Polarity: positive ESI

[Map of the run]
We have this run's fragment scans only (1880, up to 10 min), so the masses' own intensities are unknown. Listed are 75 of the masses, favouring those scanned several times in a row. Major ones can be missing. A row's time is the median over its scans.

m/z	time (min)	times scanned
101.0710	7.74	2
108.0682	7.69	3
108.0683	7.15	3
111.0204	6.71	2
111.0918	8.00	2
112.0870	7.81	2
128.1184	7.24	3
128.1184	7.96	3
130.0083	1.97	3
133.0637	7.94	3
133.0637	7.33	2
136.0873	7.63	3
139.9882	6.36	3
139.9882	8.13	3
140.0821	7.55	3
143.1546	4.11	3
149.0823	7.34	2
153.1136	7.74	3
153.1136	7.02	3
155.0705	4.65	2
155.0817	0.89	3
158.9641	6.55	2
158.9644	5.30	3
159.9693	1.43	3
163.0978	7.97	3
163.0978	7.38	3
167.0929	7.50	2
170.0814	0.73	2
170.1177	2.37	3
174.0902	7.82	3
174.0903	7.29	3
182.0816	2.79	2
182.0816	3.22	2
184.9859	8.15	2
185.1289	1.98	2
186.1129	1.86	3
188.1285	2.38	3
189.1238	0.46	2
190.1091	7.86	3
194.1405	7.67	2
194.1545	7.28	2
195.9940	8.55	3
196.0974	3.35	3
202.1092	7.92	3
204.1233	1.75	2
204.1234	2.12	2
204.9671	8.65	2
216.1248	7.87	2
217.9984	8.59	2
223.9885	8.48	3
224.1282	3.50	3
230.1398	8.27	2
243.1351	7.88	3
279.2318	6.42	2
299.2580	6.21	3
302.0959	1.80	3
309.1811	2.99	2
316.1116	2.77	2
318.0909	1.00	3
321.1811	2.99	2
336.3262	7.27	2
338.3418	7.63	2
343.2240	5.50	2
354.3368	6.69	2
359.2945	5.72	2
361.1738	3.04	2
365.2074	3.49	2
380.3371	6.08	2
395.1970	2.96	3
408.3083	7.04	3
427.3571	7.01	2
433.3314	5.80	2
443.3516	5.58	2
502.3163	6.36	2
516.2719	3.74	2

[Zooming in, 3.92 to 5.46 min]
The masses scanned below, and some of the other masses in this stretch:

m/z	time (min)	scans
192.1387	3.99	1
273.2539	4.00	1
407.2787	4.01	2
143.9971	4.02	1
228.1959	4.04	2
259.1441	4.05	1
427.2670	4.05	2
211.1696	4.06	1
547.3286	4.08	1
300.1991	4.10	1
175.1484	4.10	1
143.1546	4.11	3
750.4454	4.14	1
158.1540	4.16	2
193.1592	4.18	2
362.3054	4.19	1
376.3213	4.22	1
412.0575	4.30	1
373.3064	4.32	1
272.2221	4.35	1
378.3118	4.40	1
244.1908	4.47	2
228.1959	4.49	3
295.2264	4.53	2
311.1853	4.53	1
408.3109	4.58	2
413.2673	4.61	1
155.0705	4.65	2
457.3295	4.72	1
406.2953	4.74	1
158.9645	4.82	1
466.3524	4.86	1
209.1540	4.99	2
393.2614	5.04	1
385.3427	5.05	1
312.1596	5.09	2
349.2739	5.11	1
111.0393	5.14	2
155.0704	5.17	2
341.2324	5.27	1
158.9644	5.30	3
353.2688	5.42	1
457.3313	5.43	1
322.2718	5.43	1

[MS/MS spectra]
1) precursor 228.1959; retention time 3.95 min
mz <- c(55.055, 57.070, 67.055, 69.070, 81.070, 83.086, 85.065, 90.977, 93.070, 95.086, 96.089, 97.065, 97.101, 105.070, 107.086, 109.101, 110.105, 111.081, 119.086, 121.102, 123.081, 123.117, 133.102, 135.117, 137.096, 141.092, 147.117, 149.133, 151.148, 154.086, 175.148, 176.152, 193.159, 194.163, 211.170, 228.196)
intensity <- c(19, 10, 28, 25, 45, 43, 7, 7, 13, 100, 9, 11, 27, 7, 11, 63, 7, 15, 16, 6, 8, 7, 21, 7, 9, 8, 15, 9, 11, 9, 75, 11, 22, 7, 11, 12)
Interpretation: The ion is C13H26NO2+. (p = 1.00). Class: Fatty Acyls.
Peak formulas, by exact mass: 55.055 C4H7+ loss of C9H19NO2; 57.070 C4H9+ loss of C9H17NO2; 67.055 C5H7+ loss of C8H19NO2; 69.070 C5H9+ loss of C8H17NO2; 81.070 C6H9+ loss of C7H17NO2; 83.086 C6H11+ loss of C7H15NO2; 85.065 C5H9O+ loss of C8H17NO; 93.070 C7H9+; 95.086 C7H11+ loss of C6H15NO2; 97.065 C6H9O+ loss of C7H17NO; 97.101 C7H13+ loss of C6H13NO2; 105.070 C8H9+; 107.086 C8H11+; 109.101 C8H13+ loss of C5H13NO2; 111.081 C7H11O+ loss of C6H15NO; 119.086 C9H11+; 121.102 C9H13+; 123.081 C8H11O+; 123.117 C9H15+ loss of C4H11NO2; 133.102 C10H13+; 135.117 C10H15+; 141.092 C8H13O2+ loss of C5H13N; 147.117 C11H15+; 149.133 C11H17+; 151.148 C11H19+ loss of C2H7NO2; 175.148 C13H19+ loss of 2 H2O + NH3; 193.159 C13H21O+ loss of H2O + NH3; 211.170 C13H23O2+ loss of NH3; 228.196 C13H26NO2+ precursor

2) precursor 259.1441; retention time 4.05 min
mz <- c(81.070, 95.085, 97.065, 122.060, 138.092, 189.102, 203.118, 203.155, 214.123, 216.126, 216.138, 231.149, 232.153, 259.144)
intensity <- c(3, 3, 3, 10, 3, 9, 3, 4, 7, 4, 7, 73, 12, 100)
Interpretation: The ion is C15H19N2O2+. (p = 1.00).
Peak formulas, by exact mass: 81.070 C6H9+ loss of C9H10N2O2; 95.085 C7H11+ loss of C8H8N2O2; 97.065 C6H9O+ loss of C9H10N2O; 122.060 C7H8NO+ loss of C8H11NO; 138.092 C8H12NO+ loss of C7H7NO; 189.102 C11H13N2O+ loss of C4H6O; 203.118 C12H15N2O+ loss of C3H4O; 203.155 C13H19N2+ loss of C2O2; 214.123 C14H16NO+ loss of CH3NO; 216.138 C14H18NO+ loss of HNCO; 231.149 C14H19N2O+ loss of CO; 259.144 C15H19N2O2+ precursor

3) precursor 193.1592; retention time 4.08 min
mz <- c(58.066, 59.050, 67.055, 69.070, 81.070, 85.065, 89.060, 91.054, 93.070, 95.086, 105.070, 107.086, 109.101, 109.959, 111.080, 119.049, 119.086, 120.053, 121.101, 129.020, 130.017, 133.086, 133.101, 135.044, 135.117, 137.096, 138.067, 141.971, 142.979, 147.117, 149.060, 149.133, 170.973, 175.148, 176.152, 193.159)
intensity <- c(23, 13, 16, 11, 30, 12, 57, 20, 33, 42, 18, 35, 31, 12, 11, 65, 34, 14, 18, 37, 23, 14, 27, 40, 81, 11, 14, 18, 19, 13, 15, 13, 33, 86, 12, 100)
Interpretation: The ion is C13H21O+. Possibly formed in the source. (p = 0.98).
Peak formulas, by exact mass: 59.050 C3H7O+ loss of C10H14; 67.055 C5H7+ loss of C8H14O; 69.070 C5H9+ loss of C8H12O; 81.070 C6H9+ loss of C7H12O; 85.065 C5H9O+ loss of C8H12; 91.054 C7H7+ loss of C6H14O; 93.070 C7H9+ loss of C6H12O; 95.086 C7H11+ loss of C6H10O; 105.070 C8H9+ loss of C5H12O; 107.086 C8H11+ loss of C5H10O; 109.101 C8H13+ loss of C5H8O; 111.080 C7H11O+ loss of C6H10; 119.086 C9H11+ loss of C4H10O; 121.101 C9H13+ loss of C4H8O; 133.101 C10H13+ loss of C3H8O; 135.117 C10H15+ loss of C3H6O; 137.096 C9H13O+ loss of C4H8; 147.117 C11H15+ loss of C2H6O; 149.133 C11H17+ loss of C2H4O; 175.148 C13H19+ loss of H2O; 193.159 C13H21O+ precursor

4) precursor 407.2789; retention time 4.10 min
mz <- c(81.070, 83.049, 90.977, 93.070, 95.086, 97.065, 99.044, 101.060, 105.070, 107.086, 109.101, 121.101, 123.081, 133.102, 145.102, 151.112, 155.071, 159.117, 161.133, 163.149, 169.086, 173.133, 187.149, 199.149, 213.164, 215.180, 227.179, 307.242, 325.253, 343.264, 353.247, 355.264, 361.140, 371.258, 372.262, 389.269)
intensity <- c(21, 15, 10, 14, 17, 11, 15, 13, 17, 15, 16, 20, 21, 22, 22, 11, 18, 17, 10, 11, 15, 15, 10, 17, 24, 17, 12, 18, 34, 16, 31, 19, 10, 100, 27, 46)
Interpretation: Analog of 12-Ketolithocholic acid (CC(CCC(=O)O)C1CCC2C3CCC4CC(O)CCC4(C)C3CC(=O)C12C); mass difference +15.9949, +O. So [M+H]+ of C24H38O5. The formula is firmer than the structure.
Peak formulas, by exact mass: 81.070 C6H9+; 83.049 C5H7O+; 93.070 C7H9+; 95.086 C7H11+; 97.065 C6H9O+; 105.070 C8H9+; 107.086 C8H11+; 109.101 C8H13+; 121.101 C9H13+; 123.081 C8H11O+; 133.102 C10H13+; 145.102 C11H13+; 151.112 C10H15O+; 159.117 C12H15+; 161.133 C12H17+; 163.149 C12H19+; 173.133 C13H17+; 187.149 C14H19+; 199.149 C15H19+; 213.164 C16H21+ loss of C8H18O5; 215.180 C16H23+ loss of C8H16O5; 227.179 C17H23+ loss of C7H16O5; 325.253 C23H33O+; 343.264 C23H35O2+ loss of CH2O2 + H2O; 353.247 C24H33O2+ loss of 3 H2O; 371.258 C24H35O3+ loss of 2 H2O; 389.269 C24H37O4+ loss of H2O

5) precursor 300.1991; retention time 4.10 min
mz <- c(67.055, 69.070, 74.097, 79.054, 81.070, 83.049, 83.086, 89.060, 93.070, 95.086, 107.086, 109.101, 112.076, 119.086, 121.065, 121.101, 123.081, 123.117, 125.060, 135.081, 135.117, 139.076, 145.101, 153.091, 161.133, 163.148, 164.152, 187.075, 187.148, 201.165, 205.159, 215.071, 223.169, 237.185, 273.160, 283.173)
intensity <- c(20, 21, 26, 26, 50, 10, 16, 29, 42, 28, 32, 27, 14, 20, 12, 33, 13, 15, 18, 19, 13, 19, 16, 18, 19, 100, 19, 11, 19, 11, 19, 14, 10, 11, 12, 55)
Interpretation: The ion is C16H30NO2S+. (p = 0.93).
Peak formulas, by exact mass: 67.055 C5H7+; 69.070 C5H9+; 74.097 C4H12N+; 79.054 C6H7+; 81.070 C6H9+; 83.049 C5H7O+; 83.086 C6H11+; 93.070 C7H9+; 95.086 C7H11+; 107.086 C8H11+ loss of C8H19NO2S; 109.101 C8H13+ loss of C8H17NO2S; 112.076 C6H10NO+ loss of C10H20OS; 119.086 C9H11+; 121.065 C8H9O+; 121.101 C9H13+ loss of C7H17NO2S; 123.081 C8H11O+ loss of C8H19NOS; 123.117 C9H15+ loss of C7H15NO2S; 125.060 C7H9O2+ loss of C9H21NS; 135.081 C9H11O+; 135.117 C10H15+ loss of C6H15NO2S; 139.076 C8H11O2+ loss of C8H19NS; 145.101 C11H13+; 153.091 C9H13O2+ loss of C7H17NS; 161.133 C12H17+; 163.148 C12H19+ loss of C4H11NO2S; 187.148 C14H19+; 201.165 C15H21+; 205.159 C14H21O+; 223.169 C14H23O2+ loss of C2H7NS; 237.185 C15H25O2+ loss of CH5NS; 283.173 C16H27O2S+ loss of NH3

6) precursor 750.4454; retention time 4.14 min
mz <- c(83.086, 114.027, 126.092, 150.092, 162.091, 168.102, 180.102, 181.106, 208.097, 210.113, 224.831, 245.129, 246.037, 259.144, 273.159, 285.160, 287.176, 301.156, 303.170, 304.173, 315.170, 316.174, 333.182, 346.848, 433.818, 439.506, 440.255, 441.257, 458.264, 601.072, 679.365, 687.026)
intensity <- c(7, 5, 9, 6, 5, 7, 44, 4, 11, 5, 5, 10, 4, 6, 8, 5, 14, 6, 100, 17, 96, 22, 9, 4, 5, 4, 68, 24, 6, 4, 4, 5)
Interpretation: Low-mass fragments fit 168.102 C9H14NO2+, 150.092 C9H12NO+, 126.092 C7H12NO+, 83.086 C6H11+.

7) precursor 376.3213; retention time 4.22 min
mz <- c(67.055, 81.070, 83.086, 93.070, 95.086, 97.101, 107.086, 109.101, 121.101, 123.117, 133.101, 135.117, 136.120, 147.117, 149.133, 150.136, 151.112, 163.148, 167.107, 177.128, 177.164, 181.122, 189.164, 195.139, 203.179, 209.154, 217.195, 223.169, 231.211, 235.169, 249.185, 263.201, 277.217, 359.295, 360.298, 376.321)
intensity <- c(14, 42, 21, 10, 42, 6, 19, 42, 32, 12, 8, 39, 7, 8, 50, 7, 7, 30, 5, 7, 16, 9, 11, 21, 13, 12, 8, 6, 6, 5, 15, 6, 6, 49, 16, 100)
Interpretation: The ion is C24H42NO2+. (p = 1.00).
Peak formulas, by exact mass: 67.055 C5H7+; 81.070 C6H9+; 83.086 C6H11+; 93.070 C7H9+; 95.086 C7H11+; 97.101 C7H13+; 107.086 C8H11+; 109.101 C8H13+; 121.101 C9H13+; 123.117 C9H15+; 133.101 C10H13+; 135.117 C10H15+; 147.117 C11H15+; 149.133 C11H17+; 151.112 C10H15O+; 163.148 C12H19+; 167.107 C10H15O2+; 177.128 C12H17O+ loss of C12H25NO; 177.164 C13H21+ loss of C11H21NO2; 181.122 C11H17O2+ loss of C13H25N; 189.164 C14H21+ loss of C10H21NO2; 195.139 C12H19O2+ loss of C12H23N; 203.179 C15H23+ loss of C9H19NO2; 209.154 C13H21O2+ loss of C11H21N; 217.195 C16H25+ loss of C8H17NO2; 223.169 C14H23O2+ loss of C10H19N; 231.211 C17H27+ loss of C7H15NO2; 235.169 C15H23O2+ loss of C9H19N; 249.185 C16H25O2+ loss of C8H17N; 263.201 C17H27O2+ loss of C7H15N; 277.217 C18H29O2+ loss of C6H13N; 359.295 C24H39O2+ loss of NH3; 376.321 C24H42NO2+ precursor

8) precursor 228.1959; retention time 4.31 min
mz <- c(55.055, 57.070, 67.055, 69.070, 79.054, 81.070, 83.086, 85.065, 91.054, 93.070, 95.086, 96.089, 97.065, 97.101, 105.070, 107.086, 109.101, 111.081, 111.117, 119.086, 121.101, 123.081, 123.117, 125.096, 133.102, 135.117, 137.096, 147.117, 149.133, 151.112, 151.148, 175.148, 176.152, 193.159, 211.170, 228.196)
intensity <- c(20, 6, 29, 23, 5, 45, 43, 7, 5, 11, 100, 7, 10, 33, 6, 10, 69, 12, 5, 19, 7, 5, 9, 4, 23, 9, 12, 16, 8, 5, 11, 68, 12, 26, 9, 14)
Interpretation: The ion is C13H26NO2+. (p = 1.00). Class: Fatty Acyls.
Peak formulas, by exact mass: 55.055 C4H7+ loss of C9H19NO2; 57.070 C4H9+ loss of C9H17NO2; 67.055 C5H7+ loss of C8H19NO2; 69.070 C5H9+ loss of C8H17NO2; 79.054 C6H7+; 81.070 C6H9+ loss of C7H17NO2; 83.086 C6H11+ loss of C7H15NO2; 85.065 C5H9O+ loss of C8H17NO; 91.054 C7H7+; 93.070 C7H9+; 95.086 C7H11+ loss of C6H15NO2; 97.065 C6H9O+ loss of C7H17NO; 97.101 C7H13+ loss of C6H13NO2; 105.070 C8H9+; 107.086 C8H11+; 109.101 C8H13+ loss of C5H13NO2; 111.081 C7H11O+ loss of C6H15NO; 111.117 C8H15+ loss of C5H11NO2; 119.086 C9H11+; 121.101 C9H13+; 123.081 C8H11O+; 123.117 C9H15+ loss of C4H11NO2; 125.096 C8H13O+ loss of C5H13NO; 133.102 C10H13+; 135.117 C10H15+; 147.117 C11H15+; 149.133 C11H17+; 151.112 C10H15O+; 151.148 C11H19+ loss of C2H7NO2; 175.148 C13H19+ loss of 2 H2O + NH3; 193.159 C13H21O+ loss of H2O + NH3; 211.170 C13H23O2+ loss of NH3; 228.196 C13H26NO2+ precursor

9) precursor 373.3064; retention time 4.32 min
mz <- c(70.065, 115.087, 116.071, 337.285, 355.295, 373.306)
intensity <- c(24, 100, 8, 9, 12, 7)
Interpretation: C20H41N2O4+; most likely C20H40N2O4 as [M+H]+. No structure assigned. (p = 0.97). Class: Carboxylic acids and derivatives.
Peak formulas, by exact mass: 70.065 C4H8N+; 115.087 C5H11N2O+; 116.071 C5H10NO2+; 337.285 C20H37N2O2+ loss of 2 H2O; 355.295 C20H39N2O3+ loss of H2O; 373.306 C20H41N2O4+ precursor

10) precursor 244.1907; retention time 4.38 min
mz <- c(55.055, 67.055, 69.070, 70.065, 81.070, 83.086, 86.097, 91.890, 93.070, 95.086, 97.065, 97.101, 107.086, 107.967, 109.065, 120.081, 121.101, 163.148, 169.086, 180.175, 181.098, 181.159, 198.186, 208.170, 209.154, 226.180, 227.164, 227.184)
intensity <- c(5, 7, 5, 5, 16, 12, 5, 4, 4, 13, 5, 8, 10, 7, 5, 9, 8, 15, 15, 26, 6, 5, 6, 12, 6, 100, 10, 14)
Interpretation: The ion is C13H26NO3+. (p = 1.00).
Peak formulas, by exact mass: 55.055 C4H7+ loss of C9H19NO3; 67.055 C5H7+ loss of C8H19NO3; 69.070 C5H9+ loss of C8H17NO3; 70.065 C4H8N+ loss of C9H18O3; 81.070 C6H9+ loss of C7H17NO3; 83.086 C6H11+ loss of C7H15NO3; 86.097 C5H12N+ loss of C8H14O3; 93.070 C7H9+; 95.086 C7H11+ loss of C6H15NO3; 97.065 C6H9O+ loss of C7H17NO2; 97.101 C7H13+ loss of C6H13NO3; 107.086 C8H11+; 109.065 C7H9O+; 120.081 C8H10N+; 121.101 C9H13+; 163.148 C12H19+; 180.175 C12H22N+ loss of CH2O2 + H2O; 181.159 C12H21O+ loss of CH5NO2; 198.186 C12H24NO+ loss of CH2O2; 208.170 C13H22NO+ loss of 2 H2O; 209.154 C13H21O2+ loss of H2O + NH3; 226.180 C13H24NO2+ loss of H2O; 227.164 C13H23O3+ loss of NH3

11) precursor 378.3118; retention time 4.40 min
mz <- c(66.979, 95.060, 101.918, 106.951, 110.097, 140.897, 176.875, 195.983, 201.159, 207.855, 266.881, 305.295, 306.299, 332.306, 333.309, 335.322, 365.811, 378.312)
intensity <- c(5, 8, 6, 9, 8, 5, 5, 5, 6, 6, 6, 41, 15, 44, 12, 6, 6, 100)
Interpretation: Losses from the precursor: CH2O2 to 332.306. Low-mass fragments fit 110.097 C7H12N+, 95.060 C5H7N2+.

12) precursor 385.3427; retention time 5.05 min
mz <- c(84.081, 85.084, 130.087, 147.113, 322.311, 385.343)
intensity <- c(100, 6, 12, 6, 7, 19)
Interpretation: C22H45N2O3+; most likely C22H44N2O3 as [M+H]+. No structure assigned. (p = 0.99). Class: Carboxylic acids and derivatives.
Structure candidates for C22H44N2O3 [M+H]+, most likely first: 18% 2-amino-6-(hexadecanoylamino)hexanoic acid, CCCCCCCCCCCCCCCC(=O)NCCCCC(N)C(=O)O; 12% Lys-C16:0, CCCCCCCCCCCCCCCC(=O)NC(CCCCN)C(=O)O; 70% not listed
Peak formulas, by exact mass: 84.081 C5H10N+; 130.087 C6H12NO2+; 147.113 C6H15N2O2+; 322.311 C21H40NO+ loss of CH5NO2; 385.343 C22H45N2O3+ precursor

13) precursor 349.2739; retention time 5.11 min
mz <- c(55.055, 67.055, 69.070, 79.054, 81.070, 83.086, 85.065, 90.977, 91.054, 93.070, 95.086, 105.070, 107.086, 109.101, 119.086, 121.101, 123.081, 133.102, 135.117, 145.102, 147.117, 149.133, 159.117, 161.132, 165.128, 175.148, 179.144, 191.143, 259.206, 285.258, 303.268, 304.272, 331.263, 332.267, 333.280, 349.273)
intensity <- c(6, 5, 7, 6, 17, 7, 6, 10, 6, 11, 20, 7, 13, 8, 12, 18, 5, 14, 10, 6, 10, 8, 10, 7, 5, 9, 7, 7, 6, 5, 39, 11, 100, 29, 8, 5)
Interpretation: Level 3: related to the [M+H]+ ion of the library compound, CC1=C(CCC(C)CC(=O)O)C2(C)CCCC(C)(C)C2C(=O)C1, with +C2H4 (+28.0313 Da). That gives C22H36O3 ([M+H]+). Treat the relationship as a lead only.
Peak formulas, by exact mass: 79.054 C6H7+; 81.070 C6H9+; 83.086 C6H11+; 91.054 C7H7+; 93.070 C7H9+; 95.086 C7H11+; 105.070 C8H9+; 107.086 C8H11+; 109.101 C8H13+; 119.086 C9H11+; 121.101 C9H13+; 123.081 C8H11O+; 133.102 C10H13+; 135.117 C10H15+; 145.102 C11H13+; 147.117 C11H15+; 149.133 C11H17+; 159.117 C12H15+ loss of C10H22O3; 161.132 C12H17+ loss of C10H20O3; 165.128 C11H17O+ loss of C11H20O2; 175.148 C13H19+ loss of C9H18O3; 179.144 C12H19O+ loss of C10H18O2; 191.143 C13H19O+ loss of C9H18O2; 285.258 C21H33+ loss of CH2O2 + H2O; 303.268 C21H35O+ loss of CH2O2; 331.263 C22H35O2+ loss of H2O; 349.273 C22H37O3+ precursor

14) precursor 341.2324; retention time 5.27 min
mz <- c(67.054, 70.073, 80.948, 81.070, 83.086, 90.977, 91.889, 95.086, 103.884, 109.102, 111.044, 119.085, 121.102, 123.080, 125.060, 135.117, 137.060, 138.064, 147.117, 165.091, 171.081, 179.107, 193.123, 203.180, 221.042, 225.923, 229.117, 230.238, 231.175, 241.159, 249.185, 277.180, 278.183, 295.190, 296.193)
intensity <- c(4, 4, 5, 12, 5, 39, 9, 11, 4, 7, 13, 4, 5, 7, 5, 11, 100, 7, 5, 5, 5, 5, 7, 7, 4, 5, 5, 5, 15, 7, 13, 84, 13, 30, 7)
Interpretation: C19H33O5+; most likely C19H32O5 as [M+H]+. No structure assigned. (p = 0.93).
Structure candidates for C19H32O5 [M+H]+, most likely first: 26% COC(=O)CCCCCCCCCCC1(OC)OC(=O)C(C)=C1C; 3% CCOC(=O)CCCCCCCCCCC1(O)OC(=O)C(C)=C1C (in silico); 71% not listed
Peak formulas, by exact mass: 67.054 C5H7+; 81.070 C6H9+; 83.086 C6H11+; 95.086 C7H11+; 109.102 C8H13+; 111.044 C6H7O2+; 119.085 C9H11+; 121.102 C9H13+; 123.080 C8H11O+; 125.060 C7H9O2+; 135.117 C10H15+; 137.060 C8H9O2+; 147.117 C11H15+ loss of C8H18O5; 165.091 C10H13O2+ loss of C9H20O3; 171.081 C12H11O+; 179.107 C11H15O2+ loss of C8H18O3; 193.123 C12H17O2+ loss of C7H16O3; 203.180 C15H23+ loss of C4H10O5; 231.175 C16H23O+; 241.159 C17H21O+; 249.185 C16H25O2+ loss of C3H8O3; 277.180 C17H25O3+; 295.190 C17H27O4+ loss of C2H6O

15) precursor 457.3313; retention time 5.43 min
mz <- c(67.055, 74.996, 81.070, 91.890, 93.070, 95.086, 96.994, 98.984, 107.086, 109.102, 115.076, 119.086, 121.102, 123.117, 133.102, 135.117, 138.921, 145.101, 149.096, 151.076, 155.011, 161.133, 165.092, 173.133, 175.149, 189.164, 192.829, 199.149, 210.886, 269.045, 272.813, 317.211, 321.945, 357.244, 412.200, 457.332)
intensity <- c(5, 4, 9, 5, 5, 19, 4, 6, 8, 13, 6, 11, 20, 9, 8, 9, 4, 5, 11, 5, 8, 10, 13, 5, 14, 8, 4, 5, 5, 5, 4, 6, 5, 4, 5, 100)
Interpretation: C29H45O4+; most likely C29H44O4 as [M+H]+. No structure assigned. (p = 0.91).
Structure candidates for C29H44O4 [M+H]+, most likely first: 18% CC1C(O)CCC2(C)C1CCC1(C)C2C(=O)C=C2C3CC(C)(C(=O)O)CCC3(C)CCC21C; 15% CC1(C(=O)O)CCC2(C)CCC3C(=CC(=O)C4C3(C)CCC3C(C)(C)C(O)CCC34C)C2C1; 11% COC(=O)C1CCC2(C)CCC3C(=CC(=O)C4C3(C)CCC3C(C)(C)C(O)CCC34C)C2C1; 5% CC12CCC(C(=O)O)CC1C1=CC(=O)C3C4(C)CCC(O)C(C)(C)C4CCC3(C)C1(C)CC2; 4% CC1(C(=O)O)CCC2(C)CCC3(C)C(=CC(=O)C4C3CCC3C(C)(C)C(O)CCC43C)C2C1; 47% not listed
Peak formulas, by exact mass: 67.055 C5H7+; 81.070 C6H9+; 93.070 C7H9+; 95.086 C7H11+; 107.086 C8H11+; 109.102 C8H13+; 115.076 C6H11O2+; 119.086 C9H11+; 121.102 C9H13+; 123.117 C9H15+; 133.102 C10H13+; 135.117 C10H15+; 145.101 C11H13+; 149.096 C10H13O+; 151.076 C9H11O2+; 161.133 C12H17+; 165.092 C10H13O2+; 173.133 C13H17+; 175.149 C13H19+; 189.164 C14H21+; 199.149 C15H19+; 317.211 C20H29O3+ loss of C9H16O; 357.244 C23H33O3+ loss of C6H12O; 457.332 C29H45O4+ precursor

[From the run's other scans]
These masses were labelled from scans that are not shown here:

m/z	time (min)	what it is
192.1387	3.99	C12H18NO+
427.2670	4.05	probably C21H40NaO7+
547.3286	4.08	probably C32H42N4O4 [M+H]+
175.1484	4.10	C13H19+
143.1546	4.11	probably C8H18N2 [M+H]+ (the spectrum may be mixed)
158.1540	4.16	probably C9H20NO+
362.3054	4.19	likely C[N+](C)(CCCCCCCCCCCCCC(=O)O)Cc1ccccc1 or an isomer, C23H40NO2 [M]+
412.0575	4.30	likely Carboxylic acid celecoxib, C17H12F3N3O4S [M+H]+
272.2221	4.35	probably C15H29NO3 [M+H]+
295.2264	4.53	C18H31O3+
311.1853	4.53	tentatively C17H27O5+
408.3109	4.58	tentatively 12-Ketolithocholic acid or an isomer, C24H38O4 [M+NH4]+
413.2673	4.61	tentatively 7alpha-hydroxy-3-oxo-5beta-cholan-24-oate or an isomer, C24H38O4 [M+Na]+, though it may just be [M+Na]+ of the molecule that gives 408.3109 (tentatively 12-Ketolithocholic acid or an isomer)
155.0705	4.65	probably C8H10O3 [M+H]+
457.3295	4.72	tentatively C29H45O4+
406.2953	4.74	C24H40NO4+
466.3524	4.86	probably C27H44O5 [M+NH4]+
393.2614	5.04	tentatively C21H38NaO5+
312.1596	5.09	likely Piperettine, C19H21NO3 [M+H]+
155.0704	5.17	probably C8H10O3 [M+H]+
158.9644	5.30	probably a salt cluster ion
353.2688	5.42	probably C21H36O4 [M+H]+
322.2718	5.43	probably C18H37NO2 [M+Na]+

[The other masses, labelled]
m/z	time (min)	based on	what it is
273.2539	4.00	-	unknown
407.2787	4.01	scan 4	probably C24H38O5 [M+H]+
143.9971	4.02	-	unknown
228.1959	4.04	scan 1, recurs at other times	C13H26NO2+ (perhaps background, or a peak's tail)
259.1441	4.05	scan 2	C15H19N2O2+
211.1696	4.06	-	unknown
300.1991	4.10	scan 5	C16H30NO2S+
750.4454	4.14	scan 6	unknown
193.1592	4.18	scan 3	C13H21O+
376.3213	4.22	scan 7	C24H42NO2+
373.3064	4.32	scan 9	probably C20H40N2O4 [M+H]+
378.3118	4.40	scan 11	unknown
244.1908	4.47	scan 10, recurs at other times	C13H26NO3+ (perhaps background, or a peak's tail)
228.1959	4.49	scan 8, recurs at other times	C13H26NO2+ (perhaps background, or a peak's tail)
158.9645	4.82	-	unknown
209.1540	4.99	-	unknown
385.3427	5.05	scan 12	probably C22H44N2O3 [M+H]+
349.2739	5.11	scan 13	probably C22H36O3 [M+H]+
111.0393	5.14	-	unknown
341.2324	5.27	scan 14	probably C19H32O5 [M+H]+
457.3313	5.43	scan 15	probably C29H44O4 [M+H]+